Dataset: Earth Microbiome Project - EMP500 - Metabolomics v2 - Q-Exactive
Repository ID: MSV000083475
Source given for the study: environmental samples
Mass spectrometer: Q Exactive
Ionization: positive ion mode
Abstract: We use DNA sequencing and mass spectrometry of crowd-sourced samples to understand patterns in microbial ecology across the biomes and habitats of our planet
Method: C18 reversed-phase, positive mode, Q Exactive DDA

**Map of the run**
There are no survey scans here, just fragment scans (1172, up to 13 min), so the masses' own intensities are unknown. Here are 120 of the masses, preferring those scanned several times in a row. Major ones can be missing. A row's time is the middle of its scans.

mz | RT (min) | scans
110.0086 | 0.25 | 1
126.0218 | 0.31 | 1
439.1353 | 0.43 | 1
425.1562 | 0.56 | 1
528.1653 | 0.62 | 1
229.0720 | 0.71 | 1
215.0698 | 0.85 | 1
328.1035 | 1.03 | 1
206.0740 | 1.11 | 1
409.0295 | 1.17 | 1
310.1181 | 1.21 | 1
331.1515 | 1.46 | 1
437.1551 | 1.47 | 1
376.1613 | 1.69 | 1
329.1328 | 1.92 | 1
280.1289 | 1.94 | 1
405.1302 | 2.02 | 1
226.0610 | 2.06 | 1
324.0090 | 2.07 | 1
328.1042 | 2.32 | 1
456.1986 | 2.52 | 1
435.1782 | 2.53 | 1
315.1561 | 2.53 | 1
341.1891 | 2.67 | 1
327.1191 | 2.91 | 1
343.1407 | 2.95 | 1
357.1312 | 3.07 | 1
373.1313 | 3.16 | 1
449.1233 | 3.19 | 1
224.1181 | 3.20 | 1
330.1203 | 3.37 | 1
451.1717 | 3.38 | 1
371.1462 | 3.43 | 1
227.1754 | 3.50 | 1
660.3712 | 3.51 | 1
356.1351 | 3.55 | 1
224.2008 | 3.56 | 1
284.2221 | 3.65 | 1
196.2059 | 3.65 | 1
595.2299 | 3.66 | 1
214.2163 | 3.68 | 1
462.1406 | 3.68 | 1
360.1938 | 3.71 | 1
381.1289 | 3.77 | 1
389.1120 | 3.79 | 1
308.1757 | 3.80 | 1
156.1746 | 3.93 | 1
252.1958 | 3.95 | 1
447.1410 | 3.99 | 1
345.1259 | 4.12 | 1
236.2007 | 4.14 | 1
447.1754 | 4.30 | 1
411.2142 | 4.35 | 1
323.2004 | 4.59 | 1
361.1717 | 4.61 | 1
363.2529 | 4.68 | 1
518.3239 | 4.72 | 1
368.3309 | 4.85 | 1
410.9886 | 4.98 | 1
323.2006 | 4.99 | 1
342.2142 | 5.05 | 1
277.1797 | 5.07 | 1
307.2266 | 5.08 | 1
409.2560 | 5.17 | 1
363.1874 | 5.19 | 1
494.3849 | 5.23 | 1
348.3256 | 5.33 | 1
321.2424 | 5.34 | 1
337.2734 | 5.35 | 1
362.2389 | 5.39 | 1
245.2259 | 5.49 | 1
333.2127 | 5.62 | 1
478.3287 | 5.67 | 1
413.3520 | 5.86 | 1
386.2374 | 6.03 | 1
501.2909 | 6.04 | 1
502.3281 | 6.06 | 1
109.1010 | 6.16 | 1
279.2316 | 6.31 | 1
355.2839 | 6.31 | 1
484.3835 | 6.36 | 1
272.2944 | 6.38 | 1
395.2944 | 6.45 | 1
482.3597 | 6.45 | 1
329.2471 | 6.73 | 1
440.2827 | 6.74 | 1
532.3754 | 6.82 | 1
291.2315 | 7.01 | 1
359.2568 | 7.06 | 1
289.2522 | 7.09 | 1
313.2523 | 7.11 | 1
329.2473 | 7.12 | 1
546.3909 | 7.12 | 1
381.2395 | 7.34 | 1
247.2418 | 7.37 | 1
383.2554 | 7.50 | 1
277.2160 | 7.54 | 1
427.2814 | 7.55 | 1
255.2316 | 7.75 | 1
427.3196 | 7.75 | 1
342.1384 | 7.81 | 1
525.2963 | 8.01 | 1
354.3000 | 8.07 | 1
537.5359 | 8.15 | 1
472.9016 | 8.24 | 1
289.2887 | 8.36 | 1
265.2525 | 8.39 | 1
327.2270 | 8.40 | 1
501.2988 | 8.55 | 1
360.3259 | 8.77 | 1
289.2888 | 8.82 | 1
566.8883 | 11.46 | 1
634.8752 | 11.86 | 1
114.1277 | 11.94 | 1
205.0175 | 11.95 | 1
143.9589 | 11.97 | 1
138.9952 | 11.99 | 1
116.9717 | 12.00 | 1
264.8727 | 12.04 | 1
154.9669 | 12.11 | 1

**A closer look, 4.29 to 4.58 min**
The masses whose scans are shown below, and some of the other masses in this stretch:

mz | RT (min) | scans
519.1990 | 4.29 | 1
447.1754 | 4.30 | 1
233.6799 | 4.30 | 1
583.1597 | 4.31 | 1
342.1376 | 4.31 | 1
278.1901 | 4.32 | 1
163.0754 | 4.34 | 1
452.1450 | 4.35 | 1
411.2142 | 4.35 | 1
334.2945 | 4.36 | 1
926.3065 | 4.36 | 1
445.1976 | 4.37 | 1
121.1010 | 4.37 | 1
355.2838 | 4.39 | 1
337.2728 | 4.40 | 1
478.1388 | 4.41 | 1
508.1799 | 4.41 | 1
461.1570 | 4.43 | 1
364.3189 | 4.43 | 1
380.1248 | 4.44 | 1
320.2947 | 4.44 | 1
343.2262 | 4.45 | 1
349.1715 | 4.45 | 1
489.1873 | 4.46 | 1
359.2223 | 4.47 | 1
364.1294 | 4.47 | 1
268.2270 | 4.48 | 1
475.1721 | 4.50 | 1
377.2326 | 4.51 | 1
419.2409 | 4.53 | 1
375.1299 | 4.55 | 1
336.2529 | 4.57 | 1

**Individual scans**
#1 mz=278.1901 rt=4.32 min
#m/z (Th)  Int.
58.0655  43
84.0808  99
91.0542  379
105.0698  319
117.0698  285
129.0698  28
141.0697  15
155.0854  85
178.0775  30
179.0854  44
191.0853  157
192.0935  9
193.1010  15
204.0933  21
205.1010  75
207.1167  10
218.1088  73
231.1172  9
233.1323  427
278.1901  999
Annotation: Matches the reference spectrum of Amitriptyline. Formula C20H23N, ion [M+H]+, structure CN(C)CCC=C1c2ccccc2CCc2ccccc21.
Assigned peaks: 58.0655 C3H8N+ dimethyliminium | 84.0808 C5H10N+ | 91.0542 C7H7+ benzyl/tropylium | 105.0698 C8H9+ | 117.0698 C9H9+ | 129.0698 C10H9+ | 141.0697 C11H9+ | 155.0854 C12H11+ | 179.0854 C14H11+ (C6H13N lost) | 191.0853 C15H11+ (C5H13N lost) | 193.1010 C15H13+ (C5H11N lost) | 205.1010 C16H13+ (*C=C1c2ccccc2CCc2ccccc21) | 207.1167 C16H15+ (*C=C1c2ccccc2CCc2ccccc21) | 218.1088 C17H14+• | 233.1323 C18H17+ (C2H7N lost) | 278.1901 C20H24N+ precursor

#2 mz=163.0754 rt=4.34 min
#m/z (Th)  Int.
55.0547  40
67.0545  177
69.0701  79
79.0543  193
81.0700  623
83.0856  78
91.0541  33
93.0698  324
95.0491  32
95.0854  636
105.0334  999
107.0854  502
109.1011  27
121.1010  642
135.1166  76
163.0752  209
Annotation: The ion is C10H11O2+. Confidence 1.00.
Chance of each structure: Allyl benzoate, C=CCOC(=O)c1ccccc1 as [M+H]+: 0.25 | 2-hydroxypropyl benzoate, CC(O)COC(=O)c1ccccc1 as [M+H-H2O]+: 0.09 | not listed: 0.66
Assigned peaks: 55.0547 C4H7+ | 67.0545 C5H7+ (C5H4O2 lost) | 79.0543 C6H7+ (C4H4O2 lost) | 81.0700 C6H9+ (C4H2O2 lost) | 93.0698 C7H9+ (C3H2O2 lost) | 105.0334 C7H5O+ (C3H6O lost) | 107.0854 C8H11+ (C2O2 lost) | 163.0752 C10H11O2+ precursor

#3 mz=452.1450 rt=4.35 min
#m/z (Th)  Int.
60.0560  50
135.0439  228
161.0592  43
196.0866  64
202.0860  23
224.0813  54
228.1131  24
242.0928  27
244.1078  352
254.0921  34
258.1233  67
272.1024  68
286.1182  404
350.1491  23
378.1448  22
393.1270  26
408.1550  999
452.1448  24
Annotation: Losses from the precursor: CO2 to 408.1550. Formula candidates: C23H22N3O7+ 0.76. The first would be C23H21N3O7 as [M+H]+. Assuming C23H22N3O7+: fragment formulas: 408.1550 C22H22N3O5+, 286.1182 C15H16N3O3+, 272.1024 C14H14N3O3+, 258.1233 C14H16N3O2+, 244.1078 C13H14N3O2+, 224.0813 C13H10N3O+, 196.0866 C12H10N3+, 161.0592 C10H9O2+, 135.0439 C8H7O2+.

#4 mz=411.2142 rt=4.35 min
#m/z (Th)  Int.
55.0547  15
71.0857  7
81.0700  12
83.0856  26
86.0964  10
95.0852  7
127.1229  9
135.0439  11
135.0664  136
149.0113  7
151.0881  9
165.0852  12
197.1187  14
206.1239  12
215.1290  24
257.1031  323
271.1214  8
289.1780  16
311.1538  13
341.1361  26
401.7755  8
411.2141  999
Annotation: Small ions: 135.0664 C6H7N4+, 83.0856 C6H11+.

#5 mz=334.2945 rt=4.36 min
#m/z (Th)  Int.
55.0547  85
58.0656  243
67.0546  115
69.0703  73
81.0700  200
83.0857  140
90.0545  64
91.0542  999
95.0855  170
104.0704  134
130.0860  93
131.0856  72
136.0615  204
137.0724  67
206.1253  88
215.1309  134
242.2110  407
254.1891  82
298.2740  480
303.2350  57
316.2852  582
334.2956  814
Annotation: Tentative composition C18H40NO4+. Confidence 0.66.
Assigned peaks: 55.0547 C4H7+ | 58.0656 C3H8N+ | 67.0546 C5H7+ | 69.0703 C5H9+ | 81.0700 C6H9+ | 83.0857 C6H11+ | 90.0545 C3H8NO2+ | 91.0542 C7H7+ | 95.0855 C7H11+ | 104.0704 C4H10NO2+ | 130.0860 C6H12NO2+ | 131.0856 C10H11+ | 298.2740 C18H36NO2+ (2 H2O lost) | 334.2956 C18H40NO4+ precursor

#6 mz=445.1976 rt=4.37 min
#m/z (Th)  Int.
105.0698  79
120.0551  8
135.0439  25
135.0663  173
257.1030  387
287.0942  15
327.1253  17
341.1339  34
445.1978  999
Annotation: Small ions: 135.0663 C6H7N4+, 105.0698 C8H9+. Formula candidates: C24H25N6O3+ 0.12.

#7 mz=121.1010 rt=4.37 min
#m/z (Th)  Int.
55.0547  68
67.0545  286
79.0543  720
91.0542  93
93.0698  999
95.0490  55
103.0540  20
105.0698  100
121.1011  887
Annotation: The ion is C9H13+. Confidence 1.00.
Assigned peaks: 55.0547 C4H7+ (C5H6 lost) | 67.0545 C5H7+ (C4H6 lost) | 79.0543 C6H7+ (C3H6 lost) | 91.0542 C7H7+ (C2H6 lost) | 93.0698 C7H9+ (C2H4 lost) | 105.0698 C8H9+ (CH4 lost) | 121.1011 C9H13+ precursor

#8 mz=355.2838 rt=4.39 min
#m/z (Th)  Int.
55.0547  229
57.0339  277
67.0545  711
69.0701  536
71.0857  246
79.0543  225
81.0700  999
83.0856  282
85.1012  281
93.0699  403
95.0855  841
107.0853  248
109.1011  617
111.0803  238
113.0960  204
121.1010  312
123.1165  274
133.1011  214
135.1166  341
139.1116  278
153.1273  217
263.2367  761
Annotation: C21H39O4+; most likely C21H38O4 as [M+H]+. No structure assigned. Confidence 0.92.
Assigned peaks: 55.0547 C4H7+ | 57.0339 C3H5O+ | 67.0545 C5H7+ | 69.0701 C5H9+ | 71.0857 C5H11+ | 79.0543 C6H7+ | 81.0700 C6H9+ | 83.0856 C6H11+ | 85.1012 C6H13+ | 93.0699 C7H9+ | 95.0855 C7H11+ | 107.0853 C8H11+ | 109.1011 C8H13+ | 111.0803 C7H11O+ | 113.0960 C7H13O+ | 121.1010 C9H13+ | 123.1165 C9H15+ | 133.1011 C10H13+ | 135.1166 C10H15+ | 139.1116 C9H15O+ | 153.1273 C10H17O+ | 263.2367 C18H31O+ (C3H8O3 lost)

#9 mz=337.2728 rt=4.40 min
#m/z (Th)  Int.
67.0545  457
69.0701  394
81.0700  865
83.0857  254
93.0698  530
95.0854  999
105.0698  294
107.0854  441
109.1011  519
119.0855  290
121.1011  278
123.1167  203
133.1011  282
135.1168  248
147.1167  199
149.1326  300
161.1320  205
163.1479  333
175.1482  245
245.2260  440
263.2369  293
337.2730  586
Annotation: Appears at about the same time as scan 8, and together they fit one molecule, C21H38O4, as [M+H]+ there and [M+H-H2O]+ here. So this ion is probably C21H37O3+.
Assigned peaks: 67.0545 C5H7+ | 69.0701 C5H9+ | 81.0700 C6H9+ | 83.0857 C6H11+ | 93.0698 C7H9+ | 95.0854 C7H11+ | 105.0698 C8H9+ | 107.0854 C8H11+ | 109.1011 C8H13+ | 119.0855 C9H11+ | 121.1011 C9H13+ | 123.1167 C9H15+ | 133.1011 C10H13+ | 135.1168 C10H15+ | 147.1167 C11H15+ | 149.1326 C11H17+ | 161.1320 C12H17+ | 163.1479 C12H19+ | 175.1482 C13H19+ | 245.2260 C18H29+ (C3H8O3 lost) | 263.2369 C18H31O+ (C3H6O2 lost) | 337.2730 C21H37O3+ precursor

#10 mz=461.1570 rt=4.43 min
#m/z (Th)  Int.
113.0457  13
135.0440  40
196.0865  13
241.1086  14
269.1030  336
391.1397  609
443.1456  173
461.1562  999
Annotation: Losses from the precursor: H2O to 443.1456.

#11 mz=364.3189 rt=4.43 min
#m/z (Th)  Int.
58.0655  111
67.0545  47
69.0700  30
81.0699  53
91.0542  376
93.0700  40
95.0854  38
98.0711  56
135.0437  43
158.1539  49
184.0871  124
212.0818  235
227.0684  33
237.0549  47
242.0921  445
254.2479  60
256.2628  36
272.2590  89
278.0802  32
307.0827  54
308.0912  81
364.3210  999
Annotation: Small ions: 158.1539 C9H20NO+, 98.0711 C4H8N3+, 95.0854 C7H11+, 93.0700 C7H9+, 91.0542 C7H7+, 81.0699 C6H9+, 69.0700 C5H9+, 67.0545 C5H7+, 58.0655 C3H8N+.

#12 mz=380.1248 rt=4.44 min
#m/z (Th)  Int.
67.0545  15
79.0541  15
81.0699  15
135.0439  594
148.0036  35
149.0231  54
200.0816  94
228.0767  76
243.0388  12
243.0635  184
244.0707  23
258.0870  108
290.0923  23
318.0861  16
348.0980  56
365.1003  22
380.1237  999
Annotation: C20H18N3O5+; most likely C20H17N3O5 as [M+H]+. No structure assigned. Confidence 0.93. Likely class: Benzodioxoles.
Assigned peaks: 135.0439 C8H7O2+ | 149.0231 C8H5O3+ | 200.0816 C11H10N3O+ | 228.0767 C12H10N3O2+ | 243.0635 C12H9N3O3+• | 258.0870 C13H12N3O3+ | 348.0980 C19H14N3O4+ (CH4O lost) | 380.1237 C20H18N3O5+ precursor

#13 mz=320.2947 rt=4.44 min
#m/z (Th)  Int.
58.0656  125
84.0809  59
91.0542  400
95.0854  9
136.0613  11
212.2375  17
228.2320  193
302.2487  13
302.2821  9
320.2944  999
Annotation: C21H38NO+; most likely C21H38NO as [M]+. No structure assigned. Confidence 0.93. Likely class: Benzene and substituted derivatives.
Chance of each structure for C21H38NO [M]+: benzyl-(12-hydroxydodecyl)-dimethylazanium, C[N+](C)(CCCCCCCCCCCCO)Cc1ccccc1: 0.48 | benzyl-(2-hydroxydodecyl)-dimethylazanium, CCCCCCCCCCC(O)C[N+](C)(C)Cc1ccccc1: 0.12 | benzyl-(11-hydroxydodecyl)-dimethylazanium, CC(O)CCCCCCCCCC[N+](C)(C)Cc1ccccc1: 0.10 | not listed: 0.30
Assigned peaks: 58.0656 C3H8N+ | 84.0809 C5H10N+ | 91.0542 C7H7+ | 212.2375 C14H30N+ | 228.2320 C14H30NO+ (C7H8 lost) | 320.2944 C21H38NO+ precursor

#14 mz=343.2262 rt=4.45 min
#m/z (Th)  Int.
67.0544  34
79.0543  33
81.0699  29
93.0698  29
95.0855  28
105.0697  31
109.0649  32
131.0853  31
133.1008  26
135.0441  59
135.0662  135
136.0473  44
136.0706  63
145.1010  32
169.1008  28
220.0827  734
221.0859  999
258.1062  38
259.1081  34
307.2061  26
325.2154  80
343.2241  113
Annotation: The ion is C22H31O3+. A better scan would help confirm this.

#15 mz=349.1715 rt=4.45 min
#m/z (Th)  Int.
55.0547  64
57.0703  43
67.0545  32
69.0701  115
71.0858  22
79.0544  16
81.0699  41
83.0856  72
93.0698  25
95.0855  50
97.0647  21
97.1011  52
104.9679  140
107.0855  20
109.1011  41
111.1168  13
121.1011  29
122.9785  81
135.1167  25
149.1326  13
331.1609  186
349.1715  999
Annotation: Losses from the precursor: H2O to 331.1609. Small ions: 149.1326 C11H17+, 135.1167 C10H15+, 121.1011 C9H13+, 111.1168 C8H15+, 109.1011 C8H13+, 107.0855 C8H11+, 97.1011 C7H13+, 97.0647 C6H9O+, 95.0855 C7H11+, 93.0698 C7H9+, 83.0856 C6H11+, 81.0699 C6H9+, 79.0544 C6H7+, 71.0858 C5H11+, 69.0701 C5H9+, 67.0545 C5H7+.

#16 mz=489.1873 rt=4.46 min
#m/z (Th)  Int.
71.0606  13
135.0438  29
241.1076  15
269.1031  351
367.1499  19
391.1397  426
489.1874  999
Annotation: Formula candidates: C25H33N2O4S2+ 0.31.

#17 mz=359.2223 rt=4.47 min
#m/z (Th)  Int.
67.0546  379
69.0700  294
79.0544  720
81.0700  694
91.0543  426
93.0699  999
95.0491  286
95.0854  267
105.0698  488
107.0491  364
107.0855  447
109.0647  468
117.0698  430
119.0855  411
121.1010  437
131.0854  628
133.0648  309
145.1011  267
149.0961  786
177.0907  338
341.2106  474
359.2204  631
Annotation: C22H31O4+; most likely C22H30O4 as [M+H]+. No structure assigned. Confidence 0.89.
Chance of each structure for C22H30O4 [M+H]+: Canrenoic acid, CC12CCC(=O)C=C1C=CC1C2CCC2(C)C1CCC2(O)CCC(=O)O: 0.19 | not listed: 0.81
Assigned peaks: 67.0546 C5H7+ | 69.0700 C5H9+ | 79.0544 C6H7+ | 81.0700 C6H9+ | 91.0543 C7H7+ | 93.0699 C7H9+ | 95.0491 C6H7O+ | 95.0854 C7H11+ | 105.0698 C8H9+ | 107.0491 C7H7O+ | 107.0855 C8H11+ | 109.0647 C7H9O+ | 117.0698 C9H9+ | 119.0855 C9H11+ | 121.1010 C9H13+ | 131.0854 C10H11+ | 133.0648 C9H9O+ | 145.1011 C11H13+ | 149.0961 C10H13O+ | 177.0907 C11H13O2+ | 341.2106 C22H29O3+ (H2O lost) | 359.2204 C22H31O4+ precursor

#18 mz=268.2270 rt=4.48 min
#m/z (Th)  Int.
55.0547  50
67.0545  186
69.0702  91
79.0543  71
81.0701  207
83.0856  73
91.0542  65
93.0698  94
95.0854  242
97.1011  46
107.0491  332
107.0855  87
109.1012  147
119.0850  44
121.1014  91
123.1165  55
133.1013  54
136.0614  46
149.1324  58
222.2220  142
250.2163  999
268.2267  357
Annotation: The ion is C16H30NO2+. Confidence 1.00.
Assigned peaks: 55.0547 C4H7+ | 67.0545 C5H7+ | 69.0702 C5H9+ | 79.0543 C6H7+ | 81.0701 C6H9+ | 83.0856 C6H11+ | 91.0542 C7H7+ | 93.0698 C7H9+ | 95.0854 C7H11+ | 97.1011 C7H13+ | 107.0491 C7H7O+ | 107.0855 C8H11+ | 109.1012 C8H13+ | 119.0850 C9H11+ | 121.1014 C9H13+ | 123.1165 C9H15+ | 133.1013 C10H13+ | 149.1324 C11H17+ | 222.2220 C15H28N+ (CH2O2 lost) | 250.2163 C16H28NO+ (H2O lost) | 268.2267 C16H30NO2+ precursor

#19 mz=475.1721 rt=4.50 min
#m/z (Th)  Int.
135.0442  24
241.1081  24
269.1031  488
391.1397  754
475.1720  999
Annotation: No confident match or formula.

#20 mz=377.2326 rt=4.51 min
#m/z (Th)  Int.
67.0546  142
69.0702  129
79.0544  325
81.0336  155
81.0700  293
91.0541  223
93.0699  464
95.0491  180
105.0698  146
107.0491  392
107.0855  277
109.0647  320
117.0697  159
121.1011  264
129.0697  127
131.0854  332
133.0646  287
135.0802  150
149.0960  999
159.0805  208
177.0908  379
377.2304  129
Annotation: The ion is C22H33O5+. Confidence 0.98.
Assigned peaks: 67.0546 C5H7+ | 69.0702 C5H9+ | 79.0544 C6H7+ | 81.0336 C5H5O+ | 81.0700 C6H9+ | 91.0541 C7H7+ | 93.0699 C7H9+ | 95.0491 C6H7O+ | 105.0698 C8H9+ | 107.0491 C7H7O+ | 107.0855 C8H11+ | 109.0647 C7H9O+ | 117.0697 C9H9+ | 121.1011 C9H13+ | 129.0697 C10H9+ | 131.0854 C10H11+ | 133.0646 C9H9O+ | 135.0802 C9H11O+ | 149.0960 C10H13O+ | 159.0805 C11H11O+ | 177.0908 C11H13O2+ | 377.2304 C22H33O5+ precursor

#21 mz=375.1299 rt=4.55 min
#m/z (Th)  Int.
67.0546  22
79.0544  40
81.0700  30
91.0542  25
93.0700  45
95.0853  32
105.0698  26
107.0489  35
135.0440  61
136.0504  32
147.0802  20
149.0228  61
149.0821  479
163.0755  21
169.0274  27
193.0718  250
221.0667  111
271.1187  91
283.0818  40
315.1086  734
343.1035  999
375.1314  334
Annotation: Tentative composition C17H19N4O6+. Confidence 0.76.
Assigned peaks: 79.0544 C6H7+ | 93.0700 C7H9+ | 135.0440 C8H7O2+ | 149.0228 C8H5O3+ | 149.0821 C7H9N4+ | 193.0718 C8H9N4O2+ | 221.0667 C9H9N4O3+ | 271.1187 C14H15N4O2+ | 283.0818 C14H11N4O3+ (C3H8O3 lost) | 315.1086 C15H15N4O4+ (C2H4O2 lost) | 343.1035 C16H15N4O5+ (CH4O lost) | 375.1314 C17H19N4O6+ precursor

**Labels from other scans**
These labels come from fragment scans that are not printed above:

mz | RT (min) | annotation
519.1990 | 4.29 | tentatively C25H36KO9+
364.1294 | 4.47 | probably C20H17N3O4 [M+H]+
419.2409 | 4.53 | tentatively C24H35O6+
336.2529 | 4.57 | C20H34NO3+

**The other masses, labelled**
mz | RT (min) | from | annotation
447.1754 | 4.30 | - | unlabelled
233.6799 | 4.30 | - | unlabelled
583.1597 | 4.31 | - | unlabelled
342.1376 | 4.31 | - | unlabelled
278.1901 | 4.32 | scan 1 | putatively Amitriptyline, C20H23N [M+H]+
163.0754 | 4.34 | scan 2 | C10H11O2+
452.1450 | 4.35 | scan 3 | unlabelled
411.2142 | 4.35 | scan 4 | unlabelled
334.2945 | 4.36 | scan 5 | tentatively C18H40NO4+
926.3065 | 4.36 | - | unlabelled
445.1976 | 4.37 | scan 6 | unlabelled
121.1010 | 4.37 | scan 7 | C9H13+
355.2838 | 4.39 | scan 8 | probably C21H38O4 [M+H]+
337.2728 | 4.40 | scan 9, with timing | probably [M+H-H2O]+ of the molecule that gives 355.2838 (C21H38O4)
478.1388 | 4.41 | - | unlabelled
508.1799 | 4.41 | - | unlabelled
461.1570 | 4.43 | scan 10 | unlabelled
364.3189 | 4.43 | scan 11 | unlabelled
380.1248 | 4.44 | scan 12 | probably C20H17N3O5 [M+H]+
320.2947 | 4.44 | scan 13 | probably C21H38NO [M]+
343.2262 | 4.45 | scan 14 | probably C22H31O3+
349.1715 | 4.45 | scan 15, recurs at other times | unlabelled (perhaps background, or a peak's tail)
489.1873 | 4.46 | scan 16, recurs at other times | unlabelled (perhaps background, or a peak's tail)
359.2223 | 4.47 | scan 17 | probably C22H30O4 [M+H]+
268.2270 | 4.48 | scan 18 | C16H30NO2+
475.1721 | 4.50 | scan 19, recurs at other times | unlabelled (perhaps background, or a peak's tail)
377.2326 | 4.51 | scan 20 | C22H33O5+
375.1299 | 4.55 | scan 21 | tentatively C17H19N4O6+

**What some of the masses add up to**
- At 4.39 min, 2 masses probably come from one molecule, C21H38O4: 355.2838 [M+H]+ and 337.2728 [M+H-H2O]+.